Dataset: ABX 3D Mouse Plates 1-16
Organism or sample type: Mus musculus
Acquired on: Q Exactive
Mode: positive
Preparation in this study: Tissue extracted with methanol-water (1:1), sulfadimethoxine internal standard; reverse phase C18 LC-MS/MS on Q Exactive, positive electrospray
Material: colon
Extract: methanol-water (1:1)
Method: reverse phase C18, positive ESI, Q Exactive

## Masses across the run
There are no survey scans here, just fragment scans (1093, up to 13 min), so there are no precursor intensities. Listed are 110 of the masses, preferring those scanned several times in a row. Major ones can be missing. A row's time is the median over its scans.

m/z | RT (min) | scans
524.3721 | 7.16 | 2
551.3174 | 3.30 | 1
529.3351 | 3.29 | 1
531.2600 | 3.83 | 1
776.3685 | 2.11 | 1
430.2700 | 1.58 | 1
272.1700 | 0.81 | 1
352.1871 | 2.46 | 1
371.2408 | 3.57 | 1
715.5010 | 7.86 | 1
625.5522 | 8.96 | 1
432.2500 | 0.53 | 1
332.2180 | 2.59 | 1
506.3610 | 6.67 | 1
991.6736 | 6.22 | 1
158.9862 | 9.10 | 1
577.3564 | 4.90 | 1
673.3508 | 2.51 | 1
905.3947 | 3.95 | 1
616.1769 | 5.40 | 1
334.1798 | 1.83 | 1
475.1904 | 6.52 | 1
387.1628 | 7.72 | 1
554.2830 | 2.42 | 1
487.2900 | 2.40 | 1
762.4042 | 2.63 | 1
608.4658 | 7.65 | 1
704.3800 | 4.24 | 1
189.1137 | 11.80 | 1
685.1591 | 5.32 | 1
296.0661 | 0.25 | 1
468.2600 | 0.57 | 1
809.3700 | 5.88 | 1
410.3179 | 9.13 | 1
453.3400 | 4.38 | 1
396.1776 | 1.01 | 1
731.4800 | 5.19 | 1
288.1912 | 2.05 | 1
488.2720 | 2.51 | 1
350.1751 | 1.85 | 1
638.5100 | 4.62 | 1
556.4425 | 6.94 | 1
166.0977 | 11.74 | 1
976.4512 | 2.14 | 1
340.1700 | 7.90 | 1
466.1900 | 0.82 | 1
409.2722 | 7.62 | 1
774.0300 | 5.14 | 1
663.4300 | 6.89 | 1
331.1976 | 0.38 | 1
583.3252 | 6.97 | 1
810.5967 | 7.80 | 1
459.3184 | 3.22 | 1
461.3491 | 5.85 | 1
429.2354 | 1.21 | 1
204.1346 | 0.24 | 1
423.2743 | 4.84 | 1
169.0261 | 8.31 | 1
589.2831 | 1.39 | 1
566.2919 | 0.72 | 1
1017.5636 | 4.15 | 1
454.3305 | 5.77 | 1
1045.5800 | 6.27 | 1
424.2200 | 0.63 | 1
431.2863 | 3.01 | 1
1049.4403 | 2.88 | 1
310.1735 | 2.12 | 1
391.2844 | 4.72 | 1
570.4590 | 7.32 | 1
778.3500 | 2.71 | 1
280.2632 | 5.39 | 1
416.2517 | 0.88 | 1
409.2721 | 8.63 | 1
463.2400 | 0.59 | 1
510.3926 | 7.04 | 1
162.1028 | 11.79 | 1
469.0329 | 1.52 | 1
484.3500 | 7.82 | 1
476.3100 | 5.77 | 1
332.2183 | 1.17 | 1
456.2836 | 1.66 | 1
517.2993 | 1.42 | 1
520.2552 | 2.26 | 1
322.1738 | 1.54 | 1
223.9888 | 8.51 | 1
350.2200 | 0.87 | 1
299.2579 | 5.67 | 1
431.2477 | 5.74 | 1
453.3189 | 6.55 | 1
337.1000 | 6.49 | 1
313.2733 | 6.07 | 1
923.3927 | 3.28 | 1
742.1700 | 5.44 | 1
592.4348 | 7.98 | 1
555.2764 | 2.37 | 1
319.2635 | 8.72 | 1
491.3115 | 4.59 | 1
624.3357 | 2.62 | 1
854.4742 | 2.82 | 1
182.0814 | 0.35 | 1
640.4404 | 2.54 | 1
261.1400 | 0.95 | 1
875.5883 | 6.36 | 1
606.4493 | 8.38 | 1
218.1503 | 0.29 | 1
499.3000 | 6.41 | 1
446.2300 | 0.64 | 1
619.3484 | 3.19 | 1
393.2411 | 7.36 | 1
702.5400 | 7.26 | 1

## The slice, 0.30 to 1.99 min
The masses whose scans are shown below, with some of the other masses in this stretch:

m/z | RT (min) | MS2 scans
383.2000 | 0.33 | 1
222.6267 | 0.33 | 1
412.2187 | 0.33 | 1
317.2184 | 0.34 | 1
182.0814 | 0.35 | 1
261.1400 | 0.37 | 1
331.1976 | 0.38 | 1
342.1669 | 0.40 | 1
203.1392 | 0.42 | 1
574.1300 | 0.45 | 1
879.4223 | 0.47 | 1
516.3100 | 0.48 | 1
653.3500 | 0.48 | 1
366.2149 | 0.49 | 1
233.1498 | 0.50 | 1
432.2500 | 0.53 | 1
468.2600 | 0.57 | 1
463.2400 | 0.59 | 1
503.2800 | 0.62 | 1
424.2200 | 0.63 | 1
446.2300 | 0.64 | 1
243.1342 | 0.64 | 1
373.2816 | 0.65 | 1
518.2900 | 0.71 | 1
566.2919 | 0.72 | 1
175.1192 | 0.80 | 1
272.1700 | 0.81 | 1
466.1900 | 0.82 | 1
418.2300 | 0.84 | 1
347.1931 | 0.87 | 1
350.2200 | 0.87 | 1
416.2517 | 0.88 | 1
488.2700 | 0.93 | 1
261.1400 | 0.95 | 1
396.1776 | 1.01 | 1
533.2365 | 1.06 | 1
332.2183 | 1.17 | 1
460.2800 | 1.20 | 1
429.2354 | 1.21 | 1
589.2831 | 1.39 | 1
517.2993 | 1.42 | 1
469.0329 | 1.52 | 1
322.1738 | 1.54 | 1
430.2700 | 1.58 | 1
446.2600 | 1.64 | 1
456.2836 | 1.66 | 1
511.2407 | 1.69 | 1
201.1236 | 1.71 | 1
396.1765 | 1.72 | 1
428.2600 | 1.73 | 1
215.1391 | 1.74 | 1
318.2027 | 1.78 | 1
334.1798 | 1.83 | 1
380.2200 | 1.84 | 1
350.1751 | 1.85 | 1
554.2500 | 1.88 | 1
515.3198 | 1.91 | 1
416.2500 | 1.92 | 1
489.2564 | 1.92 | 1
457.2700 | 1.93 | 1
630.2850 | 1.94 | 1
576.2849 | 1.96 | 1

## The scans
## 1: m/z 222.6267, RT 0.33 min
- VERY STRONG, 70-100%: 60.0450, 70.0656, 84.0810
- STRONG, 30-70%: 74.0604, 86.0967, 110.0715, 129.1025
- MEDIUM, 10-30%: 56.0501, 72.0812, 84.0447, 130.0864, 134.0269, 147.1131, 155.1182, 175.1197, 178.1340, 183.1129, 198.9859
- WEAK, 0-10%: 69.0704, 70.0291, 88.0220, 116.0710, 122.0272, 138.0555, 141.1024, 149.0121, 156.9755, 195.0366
No formula scored well. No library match.

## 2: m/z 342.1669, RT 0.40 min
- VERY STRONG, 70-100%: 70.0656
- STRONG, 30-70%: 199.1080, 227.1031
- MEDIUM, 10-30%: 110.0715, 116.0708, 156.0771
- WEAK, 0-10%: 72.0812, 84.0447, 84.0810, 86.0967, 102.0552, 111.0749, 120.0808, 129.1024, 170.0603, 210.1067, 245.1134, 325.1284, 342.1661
[M+H]+ of C15H23N3O6; probably Pro-Glu-Pro, O=C(O)CCC(NC(=O)C1CCCN1)C(=O)N1CCCC1C(=O)O or a near isomer. Confidence 0.73. Class: Polypeptides.
Assigned peaks:
  342.1661 = precursor
  227.1031 = C10H15N2O4+
  199.1080 = C9H15N2O3+
  156.0771 = C6H10N3O2+
  116.0708 = C5H10NO2+
  110.0715 = C5H8N3+
  86.0967 = C5H12N+
  84.0810 = C5H10N+
  84.0447 = C4H6NO+
  72.0812 = C4H10N+
  70.0656 = C4H8N+

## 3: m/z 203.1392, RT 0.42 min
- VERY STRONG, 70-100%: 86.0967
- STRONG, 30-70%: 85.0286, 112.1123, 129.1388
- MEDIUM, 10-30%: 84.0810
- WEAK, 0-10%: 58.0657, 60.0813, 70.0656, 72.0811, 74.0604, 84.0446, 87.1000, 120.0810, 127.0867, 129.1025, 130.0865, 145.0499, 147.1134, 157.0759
Ion C9H19N2O3+, likely [M+H]+ of C9H18N2O3; structure open. Confidence 0.79. Class: Carboxylic acids and derivatives.
Assigned peaks:
  130.0865 = C6H12NO2+ (C3H7NO lost)
  129.1388 = C7H17N2+ (C2H2O3 lost)
  120.0810 = C8H10N+
  112.1123 = C7H14N+ (C2H5NO3 lost)
  86.0967 = C5H12N+
  85.0286 = C4H5O2+
  84.0810 = C5H10N+
  84.0446 = C4H6NO+
  70.0656 = C4H8N+
  60.0813 = C3H10N+

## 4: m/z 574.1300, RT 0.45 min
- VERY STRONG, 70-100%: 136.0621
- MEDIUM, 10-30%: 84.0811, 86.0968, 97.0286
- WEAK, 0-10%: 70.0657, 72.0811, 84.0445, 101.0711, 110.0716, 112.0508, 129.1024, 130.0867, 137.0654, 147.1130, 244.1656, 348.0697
Ion C19H25N7O12P+, likely [M+H]+ of C19H24N7O12P; structure open. Confidence 0.95.
Assigned peaks:
  136.0621 = C5H6N5+
  112.0508 = C4H6N3O+
  97.0286 = C5H5O2+
  86.0968 = C5H12N+
  84.0811 = C5H10N+
  72.0811 = C4H10N+
  70.0657 = C4H8N+
Candidates for C19H24N7O12P [M+H]+, with the chance of each:
  Nc1ncnc2c1ncn2C1OC(CO)C(OP(=O)(O)OCC2OC(n3ccc(=O)[nH]c3=O)C(O)C2O)C1O: 0.25
  Uridylyladenosine, Nc1ncnc2c1ncn2C1OC(COP(=O)(O)OC2C(CO)OC(n3ccc(=O)[nH]c3=O)C2O)C(O)C1O: 0.17
  other: 0.58

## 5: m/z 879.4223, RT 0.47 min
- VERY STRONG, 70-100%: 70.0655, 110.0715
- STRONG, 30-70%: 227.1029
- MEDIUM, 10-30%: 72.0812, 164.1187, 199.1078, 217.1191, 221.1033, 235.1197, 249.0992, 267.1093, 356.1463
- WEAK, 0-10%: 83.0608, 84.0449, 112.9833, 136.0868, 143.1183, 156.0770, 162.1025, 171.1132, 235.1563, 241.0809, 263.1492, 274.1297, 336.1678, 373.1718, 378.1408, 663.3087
Ion C38H59N10O14+, likely [M+H]+ of C38H58N10O14; structure open. Confidence 0.85. Class: Polypeptides.
Assigned peaks:
  267.1093 = C11H15N4O4+
  249.0992 = C11H13N4O3+
  235.1563 = C12H19N4O+
  235.1197 = C11H15N4O2+
  227.1029 = C10H15N2O4+
  199.1078 = C9H15N2O3+
  164.1187 = C9H14N3+
  162.1025 = C9H12N3+
  156.0770 = C6H10N3O2+
  143.1183 = C7H15N2O+
  110.0715 = C5H8N3+
  72.0812 = C4H10N+
  70.0655 = C4H8N+
Candidates for C38H58N10O14 [M+H]+, with the chance of each:
  CC(NC(=O)C(N)C(C)C)C(=O)N1CCCC1C(=O)NC(CCC(=O)O)C(=O)NC(CCC(=O)O)C(=O)NC(Cc1cnc[nH]1)C(=O)N1CCCC1C(=O)NC(C(=O)O)C(C)O: 0.22
  other: 0.78

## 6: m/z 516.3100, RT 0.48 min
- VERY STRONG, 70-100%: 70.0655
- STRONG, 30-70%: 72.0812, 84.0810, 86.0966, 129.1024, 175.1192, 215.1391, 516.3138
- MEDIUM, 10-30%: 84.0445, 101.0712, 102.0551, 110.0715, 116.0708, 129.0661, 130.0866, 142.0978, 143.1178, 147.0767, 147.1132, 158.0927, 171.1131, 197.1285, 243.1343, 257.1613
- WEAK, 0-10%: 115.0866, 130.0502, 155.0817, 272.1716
Low-mass fragments fit 171.1131 C8H15N2O2+, 158.0927 C6H12N3O2+, 155.0817 C7H11N2O2+, 147.1132 C6H15N2O2+, 147.0767 C5H11N2O3+, 143.1178 C7H15N2O+, 142.0978 C6H12N3O+, 130.0866 C6H12NO2+, 130.0502 C5H8NO3+, 129.0661 C5H9N2O2+, 116.0708 C5H10NO2+, 115.0866 C5H11N2O+, 110.0715 C5H8N3+, 102.0551 C4H8NO2+, 101.0712 C4H9N2O+, 86.0966 C5H12N+, 84.0810 C5H10N+, 84.0445 C4H6NO+, 72.0812 C4H10N+, 70.0655 C4H8N+. Commonly read as 110.0715 (histidine immonium), 86.0966 (leucine or isoleucine immonium), 84.0810 (lysine or pipecolate immonium), though other structures fit. No formula scored well. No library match.

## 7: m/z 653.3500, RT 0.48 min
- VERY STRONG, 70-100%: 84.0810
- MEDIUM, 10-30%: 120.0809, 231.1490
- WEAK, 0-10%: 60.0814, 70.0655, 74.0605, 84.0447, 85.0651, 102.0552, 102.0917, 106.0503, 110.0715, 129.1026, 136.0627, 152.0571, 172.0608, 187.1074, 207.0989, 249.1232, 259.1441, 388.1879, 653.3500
Best ion formula, uncertain: C30H49N6O10+. Confidence 0.62. Class: Carboxylic acids and derivatives.
Assigned peaks:
  653.3500 = precursor
  388.1879 = C20H26N3O5+
  259.1441 = C15H19N2O2+
  231.1490 = C14H19N2O+
  187.1074 = C8H15N2O3+
  120.0809 = C8H10N+
  102.0917 = C5H12NO+
  102.0552 = C4H8NO2+
  85.0651 = C5H9O+
  84.0810 = C5H10N+
  84.0447 = C4H6NO+
  74.0605 = C3H8NO+
  70.0655 = C4H8N+

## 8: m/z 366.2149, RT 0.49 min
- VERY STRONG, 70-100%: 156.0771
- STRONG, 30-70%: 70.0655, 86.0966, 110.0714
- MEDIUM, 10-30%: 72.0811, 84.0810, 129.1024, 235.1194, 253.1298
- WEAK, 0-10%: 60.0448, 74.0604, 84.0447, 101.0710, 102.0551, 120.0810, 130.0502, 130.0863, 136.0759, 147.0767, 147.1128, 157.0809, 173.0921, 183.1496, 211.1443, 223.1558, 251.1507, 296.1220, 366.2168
Ion C17H28N5O4+, likely [M+H]+ of C17H27N5O4; structure open. A better scan would help confirm this. Confidence 0.79.
Assigned peaks:
  366.2168 = precursor
  253.1298 = C11H17N4O3+
  251.1507 = C12H19N4O2+
  235.1194 = C11H15N4O2+
  223.1558 = C11H19N4O+
  211.1443 = C11H19N2O2+
  183.1496 = C10H19N2O+
  156.0771 = C6H10N3O2+
  147.1128 = C6H15N2O2+
  147.0767 = C5H11N2O3+
  136.0759 = C8H10NO+
  130.0863 = C6H12NO2+
  130.0502 = C5H8NO3+
  120.0810 = C8H10N+
  110.0714 = C5H8N3+
  102.0551 = C4H8NO2+
  86.0966 = C5H12N+
  84.0810 = C5H10N+
  84.0447 = C4H6NO+
  74.0604 = C3H8NO+
  72.0811 = C4H10N+
  70.0655 = C4H8N+

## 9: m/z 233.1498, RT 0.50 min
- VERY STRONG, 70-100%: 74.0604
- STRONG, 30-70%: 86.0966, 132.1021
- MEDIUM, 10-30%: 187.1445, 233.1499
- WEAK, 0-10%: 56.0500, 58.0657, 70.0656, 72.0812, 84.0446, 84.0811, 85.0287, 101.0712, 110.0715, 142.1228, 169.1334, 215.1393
Ion C10H21N2O4+, likely [M+H]+ of C10H20N2O4; structure open. Confidence 0.98. Class: Carboxylic acids and derivatives.
Assigned peaks:
  233.1499 = precursor
  215.1393 = C10H19N2O3+ (H2O lost)
  187.1445 = C9H19N2O2+ (CH2O2 lost)
  132.1021 = C6H14NO2+
  101.0712 = C4H9N2O+
  86.0966 = C5H12N+
  84.0446 = C4H6NO+
  74.0604 = C3H8NO+
  56.0500 = C3H6N+

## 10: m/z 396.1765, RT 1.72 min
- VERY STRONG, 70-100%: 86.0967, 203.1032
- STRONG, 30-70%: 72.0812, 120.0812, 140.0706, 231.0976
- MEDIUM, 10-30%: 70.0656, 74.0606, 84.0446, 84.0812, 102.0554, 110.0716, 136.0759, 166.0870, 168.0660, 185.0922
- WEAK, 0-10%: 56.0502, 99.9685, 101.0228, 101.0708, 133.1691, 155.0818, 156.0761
[M+H]+ of C18H25N3O7; a weak lead is Thr-Glu-Phe, CC(O)C(N)C(=O)NC(CCC(=O)O)C(=O)NC(Cc1ccccc1)C(=O)O or something close to it. Confidence 0.67. Class: Carboxylic acids and derivatives.
Assigned peaks:
  231.0976 = C9H15N2O5+
  203.1032 = C8H15N2O4+
  185.0922 = C8H13N2O3+
  168.0660 = C8H10NO3+
  166.0870 = C9H12NO2+
  155.0818 = C7H11N2O2+
  140.0706 = C7H10NO2+
  136.0759 = C8H10NO+
  120.0812 = C8H10N+
  110.0716 = C5H8N3+
  102.0554 = C4H8NO2+
  101.0708 = C4H9N2O+
  101.0228 = C4H5O3+
  86.0967 = C5H12N+
  84.0812 = C5H10N+
  84.0446 = C4H6NO+
  74.0606 = C3H8NO+
  72.0812 = C4H10N+
  70.0656 = C4H8N+
  56.0502 = C3H6N+

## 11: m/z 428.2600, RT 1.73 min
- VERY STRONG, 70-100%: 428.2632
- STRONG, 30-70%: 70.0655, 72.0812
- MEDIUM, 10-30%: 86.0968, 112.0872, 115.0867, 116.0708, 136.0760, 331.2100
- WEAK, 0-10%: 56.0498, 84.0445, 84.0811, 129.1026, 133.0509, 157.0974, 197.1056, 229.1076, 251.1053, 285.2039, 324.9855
Ion C18H34N7O5+, likely [M+H]+ of C18H33N7O5; structure open. Confidence 0.80.
Assigned peaks:
  428.2632 = precursor
  331.2100 = C13H27N6O4+ (C5H7NO lost)
  285.2039 = C12H25N6O2+
  251.1053 = C15H13N3O+•
  229.1076 = C11H17O5+
  197.1056 = C10H15NO3+•
  157.0974 = C7H13N2O2+
  136.0760 = C8H10NO+
  133.0509 = C6H5N4+
  116.0708 = C5H10NO2+
  115.0867 = C5H11N2O+
  112.0872 = C5H10N3+
  86.0968 = C5H12N+
  84.0811 = C5H10N+
  84.0445 = C4H6NO+
  72.0812 = C4H10N+
  70.0655 = C4H8N+
  56.0498 = C3H6N+
Candidates for C18H33N7O5 [M+H]+, with the chance of each:
  CC(C)C(N)C(=O)NCC(=O)NC(CCCNC(=N)N)C(=O)N1CCCC1C(=O)O (in silico): 0.10
  other: 0.90

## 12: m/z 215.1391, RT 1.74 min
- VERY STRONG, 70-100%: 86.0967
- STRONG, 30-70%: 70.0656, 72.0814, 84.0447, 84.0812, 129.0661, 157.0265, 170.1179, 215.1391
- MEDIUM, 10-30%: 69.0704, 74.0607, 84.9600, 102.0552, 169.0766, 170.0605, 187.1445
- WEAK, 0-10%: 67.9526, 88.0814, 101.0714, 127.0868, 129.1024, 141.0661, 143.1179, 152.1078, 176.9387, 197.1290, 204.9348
Ion C10H19N2O3+, likely [M+H]+ of C10H18N2O3; structure open. Confidence 0.83.
Assigned peaks:
  215.1391 = precursor
  197.1290 = C10H17N2O2+ (H2O lost)
  187.1445 = C9H19N2O2+ (CO lost)
  170.1179 = C9H16NO2+ (CH3NO lost)
  152.1078 = C9H14NO+ (CH5NO2 lost)
  143.1179 = C7H15N2O+ (C3H4O2 lost)
  141.0661 = C6H9N2O2+ (C4H10O lost)
  129.0661 = C5H9N2O2+ (C5H10O lost)
  127.0868 = C6H11N2O+ (C4H8O2 lost)
  102.0552 = C4H8NO2+
  101.0714 = C4H9N2O+
  86.0967 = C5H12N+
  84.0812 = C5H10N+
  84.0447 = C4H6NO+
  74.0607 = C3H8NO+
  72.0814 = C4H10N+
  70.0656 = C4H8N+
  69.0704 = C5H9+
Candidates for C10H18N2O3 [M+H]+, with the chance of each:
  CC(C)CC1NC(=O)C(C(C)O)NC1=O: 0.12
  3-butan-2-yl-6-(1-hydroxyethyl)piperazine-2,5-dione, CCC(C)C1NC(=O)C(C(C)O)NC1=O (in silico): 0.05
  other: 0.83

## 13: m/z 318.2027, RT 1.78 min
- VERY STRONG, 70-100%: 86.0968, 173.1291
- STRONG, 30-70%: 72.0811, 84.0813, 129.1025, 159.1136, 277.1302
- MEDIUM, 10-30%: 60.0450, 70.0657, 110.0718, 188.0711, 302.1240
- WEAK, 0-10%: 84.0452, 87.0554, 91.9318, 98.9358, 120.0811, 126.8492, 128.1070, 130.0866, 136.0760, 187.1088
Ion C14H28N3O5+, likely [M+H]+ of C14H27N3O5; structure open. Confidence 0.90. Class: Carboxylic acids and derivatives.
Assigned peaks:
  187.1088 = C8H15N2O3+
  173.1291 = C8H17N2O2+
  159.1136 = C7H15N2O2+
  136.0760 = C8H10NO+
  130.0866 = C6H12NO2+
  128.1070 = C7H14NO+
  120.0811 = C8H10N+
  110.0718 = C5H8N3+
  87.0554 = C3H7N2O+
  86.0968 = C5H12N+
  84.0813 = C5H10N+
  84.0452 = C4H6NO+
  72.0811 = C4H10N+
  70.0657 = C4H8N+
  60.0450 = C2H6NO+
Candidates for C14H27N3O5 [M+H]+, with the chance of each:
  Ser-Val-Ile, CCC(C)C(NC(=O)C(NC(=O)C(N)CO)C(C)C)C(=O)O: 0.20
  Ser-Val-Leu, CC(C)CC(NC(=O)C(NC(=O)C(N)CO)C(C)C)C(=O)O: 0.15
  Ser-Leu-Val, CC(C)CC(NC(=O)C(N)CO)C(=O)NC(C(=O)O)C(C)C: 0.07
  other: 0.58

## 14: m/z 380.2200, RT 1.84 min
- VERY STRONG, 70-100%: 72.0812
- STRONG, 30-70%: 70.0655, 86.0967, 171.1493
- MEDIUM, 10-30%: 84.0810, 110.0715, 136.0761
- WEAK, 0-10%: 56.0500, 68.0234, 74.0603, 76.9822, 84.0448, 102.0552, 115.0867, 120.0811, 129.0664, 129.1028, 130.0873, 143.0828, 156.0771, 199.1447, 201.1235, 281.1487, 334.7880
[M+H]+ of C19H29N3O5; a weak lead is Val-Val-Tyr, CC(C)C(N)C(=O)NC(C(=O)NC(Cc1ccc(O)cc1)C(=O)O)C(C)C or something close to it. Confidence 0.55. Class: Polypeptides.
Assigned peaks:
  201.1235 = C9H17N2O3+
  199.1447 = C10H19N2O2+
  171.1493 = C9H19N2O+
  156.0771 = C6H10N3O2+
  143.0828 = C6H11N2O2+
  136.0761 = C8H10NO+
  130.0873 = C6H12NO2+
  129.0664 = C5H9N2O2+
  120.0811 = C8H10N+
  115.0867 = C5H11N2O+
  110.0715 = C5H8N3+
  86.0967 = C5H12N+
  84.0810 = C5H10N+
  84.0448 = C4H6NO+
  74.0603 = C3H8NO+
  72.0812 = C4H10N+
  70.0655 = C4H8N+
  56.0500 = C3H6N+

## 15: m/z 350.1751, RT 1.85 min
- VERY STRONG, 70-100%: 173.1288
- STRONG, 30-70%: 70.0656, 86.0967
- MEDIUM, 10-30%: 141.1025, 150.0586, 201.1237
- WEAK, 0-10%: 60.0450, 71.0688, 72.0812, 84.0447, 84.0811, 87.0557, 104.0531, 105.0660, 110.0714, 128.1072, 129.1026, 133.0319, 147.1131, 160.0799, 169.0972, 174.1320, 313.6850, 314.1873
Ion C14H28N3O5S+, likely [M+H]+ of C14H27N3O5S; structure open. Confidence 0.98. Class: Carboxylic acids and derivatives.
Assigned peaks:
  201.1237 = C9H17N2O3+
  173.1288 = C8H17N2O2+
  150.0586 = C5H12NO2S+
  141.1025 = C7H13N2O+
  128.1072 = C7H14NO+
  104.0531 = C4H10NS+
  87.0557 = C3H7N2O+
  86.0967 = C5H12N+
  84.0811 = C5H10N+
  84.0447 = C4H6NO+
  72.0812 = C4H10N+
  70.0656 = C4H8N+
  60.0450 = C2H6NO+

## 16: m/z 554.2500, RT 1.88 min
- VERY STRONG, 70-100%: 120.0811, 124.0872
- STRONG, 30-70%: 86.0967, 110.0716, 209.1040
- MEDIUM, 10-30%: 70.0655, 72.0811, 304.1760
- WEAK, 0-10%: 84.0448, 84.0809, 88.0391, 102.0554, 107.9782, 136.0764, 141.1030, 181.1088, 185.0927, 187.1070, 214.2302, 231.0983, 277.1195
Low-mass fragments fit 141.1030 C7H13N2O+, 136.0764 C8H10NO+, 124.0872 C6H10N3+, 120.0811 C8H10N+, 110.0716 C5H8N3+, 102.0554 C4H8NO2+, 86.0967 C5H12N+, 84.0809 C5H10N+, 84.0448 C4H6NO+, 72.0811 C4H10N+, 70.0655 C4H8N+. Commonly read as 120.0811 (phenylalanine immonium), 110.0716 (histidine immonium), 86.0967 (leucine or isoleucine immonium), though other structures fit. No formula scored well. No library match.

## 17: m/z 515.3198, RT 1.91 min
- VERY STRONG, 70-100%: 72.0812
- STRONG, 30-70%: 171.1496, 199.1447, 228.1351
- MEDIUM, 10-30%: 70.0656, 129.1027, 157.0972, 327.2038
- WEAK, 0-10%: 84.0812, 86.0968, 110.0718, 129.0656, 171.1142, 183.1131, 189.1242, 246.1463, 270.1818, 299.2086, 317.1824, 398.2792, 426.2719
Ion C23H43N6O7+, likely [M+H]+ of C23H42N6O7; structure open. Confidence 0.82. Class: Carboxylic acids and derivatives.
Assigned peaks:
  327.2038 = C15H27N4O4+
  317.1824 = C13H25N4O5+
  299.2086 = C14H27N4O3+
  270.1818 = C13H24N3O3+
  228.1351 = C10H18N3O3+
  199.1447 = C10H19N2O2+
  189.1242 = C8H17N2O3+
  171.1496 = C9H19N2O+
  157.0972 = C7H13N2O2+
  110.0718 = C5H8N3+
  86.0968 = C5H12N+
  84.0812 = C5H10N+
  72.0812 = C4H10N+
  70.0656 = C4H8N+
Candidates for C23H42N6O7 [M+H]+, with the chance of each:
  CC(NC(=O)C(NC(=O)C(C)NC(=O)CNC(=O)C(NC(=O)C(N)C(C)C)C(C)C)C(C)C)C(=O)O (in silico): 0.13
  other: 0.87

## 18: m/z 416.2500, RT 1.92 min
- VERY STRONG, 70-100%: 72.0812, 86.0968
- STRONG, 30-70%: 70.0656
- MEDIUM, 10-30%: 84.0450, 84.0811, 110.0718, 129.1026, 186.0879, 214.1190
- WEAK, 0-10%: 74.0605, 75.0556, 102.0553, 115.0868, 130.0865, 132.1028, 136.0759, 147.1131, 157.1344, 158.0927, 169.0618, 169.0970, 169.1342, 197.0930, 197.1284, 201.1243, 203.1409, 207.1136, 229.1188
Best ion formula, uncertain: C18H34N5O6+. Confidence 0.74.
Assigned peaks:
  229.1188 = C10H17N2O4+
  214.1190 = C9H16N3O3+
  207.1136 = C11H15N2O2+
  197.1284 = C10H17N2O2+
  197.0930 = C9H13N2O3+
  186.0879 = C7H12N3O3+
  169.1342 = C9H17N2O+
  169.0970 = C8H13N2O2+
  169.0618 = C7H9N2O3+
  158.0927 = C6H12N3O2+
  157.1344 = C8H17N2O+
  136.0759 = C8H10NO+
  130.0865 = C6H12NO2+
  110.0718 = C5H8N3+
  102.0553 = C4H8NO2+
  86.0968 = C5H12N+
  84.0811 = C5H10N+
  84.0450 = C4H6NO+
  72.0812 = C4H10N+
  70.0656 = C4H8N+

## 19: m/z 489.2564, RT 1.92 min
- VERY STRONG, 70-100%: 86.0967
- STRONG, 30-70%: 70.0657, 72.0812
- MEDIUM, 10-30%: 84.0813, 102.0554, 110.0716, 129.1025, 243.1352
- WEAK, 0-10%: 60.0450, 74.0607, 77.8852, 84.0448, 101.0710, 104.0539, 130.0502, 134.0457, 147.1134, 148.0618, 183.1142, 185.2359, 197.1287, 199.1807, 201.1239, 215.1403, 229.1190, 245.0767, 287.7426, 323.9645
Ion C21H37N4O9+, likely [M+H]+ of C21H36N4O9; structure open. Confidence 0.89. Class: Polypeptides.
Assigned peaks:
  245.0767 = C9H13N2O6+
  243.1352 = C11H19N2O4+
  229.1190 = C10H17N2O4+
  215.1403 = C10H19N2O3+
  201.1239 = C9H17N2O3+
  199.1807 = C11H23N2O+
  197.1287 = C10H17N2O2+
  183.1142 = C9H15N2O2+
  147.1134 = C6H15N2O2+
  134.0457 = C4H8NO4+
  130.0502 = C5H8NO3+
  110.0716 = C5H8N3+
  102.0554 = C4H8NO2+
  101.0710 = C4H9N2O+
  86.0967 = C5H12N+
  84.0813 = C5H10N+
  84.0448 = C4H6NO+
  74.0607 = C3H8NO+
  72.0812 = C4H10N+
  70.0657 = C4H8N+

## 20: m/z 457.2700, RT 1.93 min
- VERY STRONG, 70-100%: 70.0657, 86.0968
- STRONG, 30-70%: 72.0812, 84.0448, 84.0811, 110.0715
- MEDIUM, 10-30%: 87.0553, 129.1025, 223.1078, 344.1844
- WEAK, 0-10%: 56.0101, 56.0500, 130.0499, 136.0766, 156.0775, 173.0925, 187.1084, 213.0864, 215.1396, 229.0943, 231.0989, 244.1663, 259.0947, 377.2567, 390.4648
Low-mass fragments fit 173.0925 C7H13N2O3+, 136.0766 C8H10NO+, 130.0499 C5H8NO3+, 110.0715 C5H8N3+, 87.0553 C3H7N2O+, 86.0968 C5H12N+, 84.0811 C5H10N+, 84.0448 C4H6NO+, 72.0812 C4H10N+, 70.0657 C4H8N+, 56.0500 C3H6N+. Commonly read as 110.0715 (histidine immonium), 86.0968 (leucine or isoleucine immonium), 84.0811 (lysine or pipecolate immonium), though other structures fit. No formula scored well. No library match.

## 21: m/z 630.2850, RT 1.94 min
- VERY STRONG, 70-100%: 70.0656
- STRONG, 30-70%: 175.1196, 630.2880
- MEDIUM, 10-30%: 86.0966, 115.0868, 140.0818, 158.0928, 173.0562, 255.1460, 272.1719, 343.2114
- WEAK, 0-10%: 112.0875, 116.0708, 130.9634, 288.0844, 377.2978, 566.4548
Ion C24H40N9O11+, likely [M+H]+ of C24H39N9O11; structure open. Confidence 0.81.
Assigned peaks:
  630.2880 = precursor
  272.1719 = C11H22N5O3+
  255.1460 = C11H19N4O3+
  175.1196 = C6H15N4O2+
  173.0562 = C6H9N2O4+
  158.0928 = C6H12N3O2+
  140.0818 = C6H10N3O+
  116.0708 = C5H10NO2+
  115.0868 = C5H11N2O+
  112.0875 = C5H10N3+
  86.0966 = C5H12N+
  70.0656 = C4H8N+

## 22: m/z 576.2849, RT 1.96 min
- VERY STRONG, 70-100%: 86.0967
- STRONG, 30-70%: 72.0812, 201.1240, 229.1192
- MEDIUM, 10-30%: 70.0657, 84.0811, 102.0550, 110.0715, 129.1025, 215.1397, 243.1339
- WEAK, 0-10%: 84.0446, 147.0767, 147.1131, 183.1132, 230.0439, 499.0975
Low-mass fragments fit 147.1131 C6H15N2O2+, 147.0767 C5H11N2O3+, 110.0715 C5H8N3+, 102.0550 C4H8NO2+, 86.0967 C5H12N+, 84.0811 C5H10N+, 84.0446 C4H6NO+, 72.0812 C4H10N+, 70.0657 C4H8N+. Commonly read as 86.0967 (leucine or isoleucine immonium), 70.0657 (proline immonium), though other structures fit. No formula scored well. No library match.

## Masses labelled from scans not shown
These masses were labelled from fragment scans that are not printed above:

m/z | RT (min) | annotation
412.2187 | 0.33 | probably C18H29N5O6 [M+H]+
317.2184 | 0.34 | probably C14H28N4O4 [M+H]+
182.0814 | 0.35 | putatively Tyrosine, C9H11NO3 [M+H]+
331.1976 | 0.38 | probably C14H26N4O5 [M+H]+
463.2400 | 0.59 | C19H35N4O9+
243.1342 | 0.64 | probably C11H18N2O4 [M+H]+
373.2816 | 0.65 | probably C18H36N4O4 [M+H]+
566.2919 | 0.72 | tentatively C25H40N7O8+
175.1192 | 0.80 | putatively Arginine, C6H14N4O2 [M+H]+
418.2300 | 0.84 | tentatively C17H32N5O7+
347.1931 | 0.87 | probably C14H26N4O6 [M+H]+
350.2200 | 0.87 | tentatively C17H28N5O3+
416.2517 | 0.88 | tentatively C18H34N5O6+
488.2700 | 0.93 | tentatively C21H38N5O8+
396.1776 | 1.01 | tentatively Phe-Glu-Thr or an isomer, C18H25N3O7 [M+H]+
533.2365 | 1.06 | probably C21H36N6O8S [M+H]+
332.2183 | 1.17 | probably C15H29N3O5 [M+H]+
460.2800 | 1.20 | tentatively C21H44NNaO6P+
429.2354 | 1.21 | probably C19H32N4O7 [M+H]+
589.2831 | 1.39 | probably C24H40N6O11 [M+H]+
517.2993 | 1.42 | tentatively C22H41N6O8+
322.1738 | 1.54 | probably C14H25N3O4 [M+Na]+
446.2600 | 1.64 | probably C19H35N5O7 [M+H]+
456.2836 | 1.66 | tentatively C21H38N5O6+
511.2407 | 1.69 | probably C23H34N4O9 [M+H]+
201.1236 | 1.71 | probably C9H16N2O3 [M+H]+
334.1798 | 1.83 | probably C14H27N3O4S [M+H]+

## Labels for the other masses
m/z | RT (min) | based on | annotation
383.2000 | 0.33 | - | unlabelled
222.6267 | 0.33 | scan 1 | unlabelled
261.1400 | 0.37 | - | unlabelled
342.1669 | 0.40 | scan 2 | likely Pro-Glu-Pro or an isomer, C15H23N3O6 [M+H]+
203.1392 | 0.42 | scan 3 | probably C9H18N2O3 [M+H]+
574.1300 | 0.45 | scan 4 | probably C19H24N7O12P [M+H]+
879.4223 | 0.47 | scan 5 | probably C38H58N10O14 [M+H]+
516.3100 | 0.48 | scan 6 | unlabelled
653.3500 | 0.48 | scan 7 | tentatively C30H49N6O10+
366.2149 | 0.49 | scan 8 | probably C17H27N5O4 [M+H]+
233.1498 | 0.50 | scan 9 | probably C10H20N2O4 [M+H]+
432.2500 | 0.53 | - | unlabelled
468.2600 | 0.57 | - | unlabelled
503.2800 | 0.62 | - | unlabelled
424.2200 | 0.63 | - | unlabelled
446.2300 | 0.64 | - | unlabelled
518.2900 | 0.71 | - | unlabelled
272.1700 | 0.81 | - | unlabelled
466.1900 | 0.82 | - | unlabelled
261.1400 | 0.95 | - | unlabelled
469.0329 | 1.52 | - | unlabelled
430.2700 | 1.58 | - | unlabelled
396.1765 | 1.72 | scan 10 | tentatively Thr-Glu-Phe or an isomer, C18H25N3O7 [M+H]+
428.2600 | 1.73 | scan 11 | probably C18H33N7O5 [M+H]+
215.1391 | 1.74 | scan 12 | probably C10H18N2O3 [M+H]+
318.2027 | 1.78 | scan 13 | probably C14H27N3O5 [M+H]+
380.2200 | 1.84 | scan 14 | tentatively Val-Val-Tyr or an isomer, C19H29N3O5 [M+H]+
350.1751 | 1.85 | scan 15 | probably C14H27N3O5S [M+H]+
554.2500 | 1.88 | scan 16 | unlabelled
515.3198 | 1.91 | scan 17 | probably C23H42N6O7 [M+H]+
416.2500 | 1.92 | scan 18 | tentatively C18H34N5O6+
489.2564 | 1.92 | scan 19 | probably C21H36N4O9 [M+H]+
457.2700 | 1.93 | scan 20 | unlabelled
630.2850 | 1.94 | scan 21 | probably C24H39N9O11 [M+H]+
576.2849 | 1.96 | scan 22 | unlabelled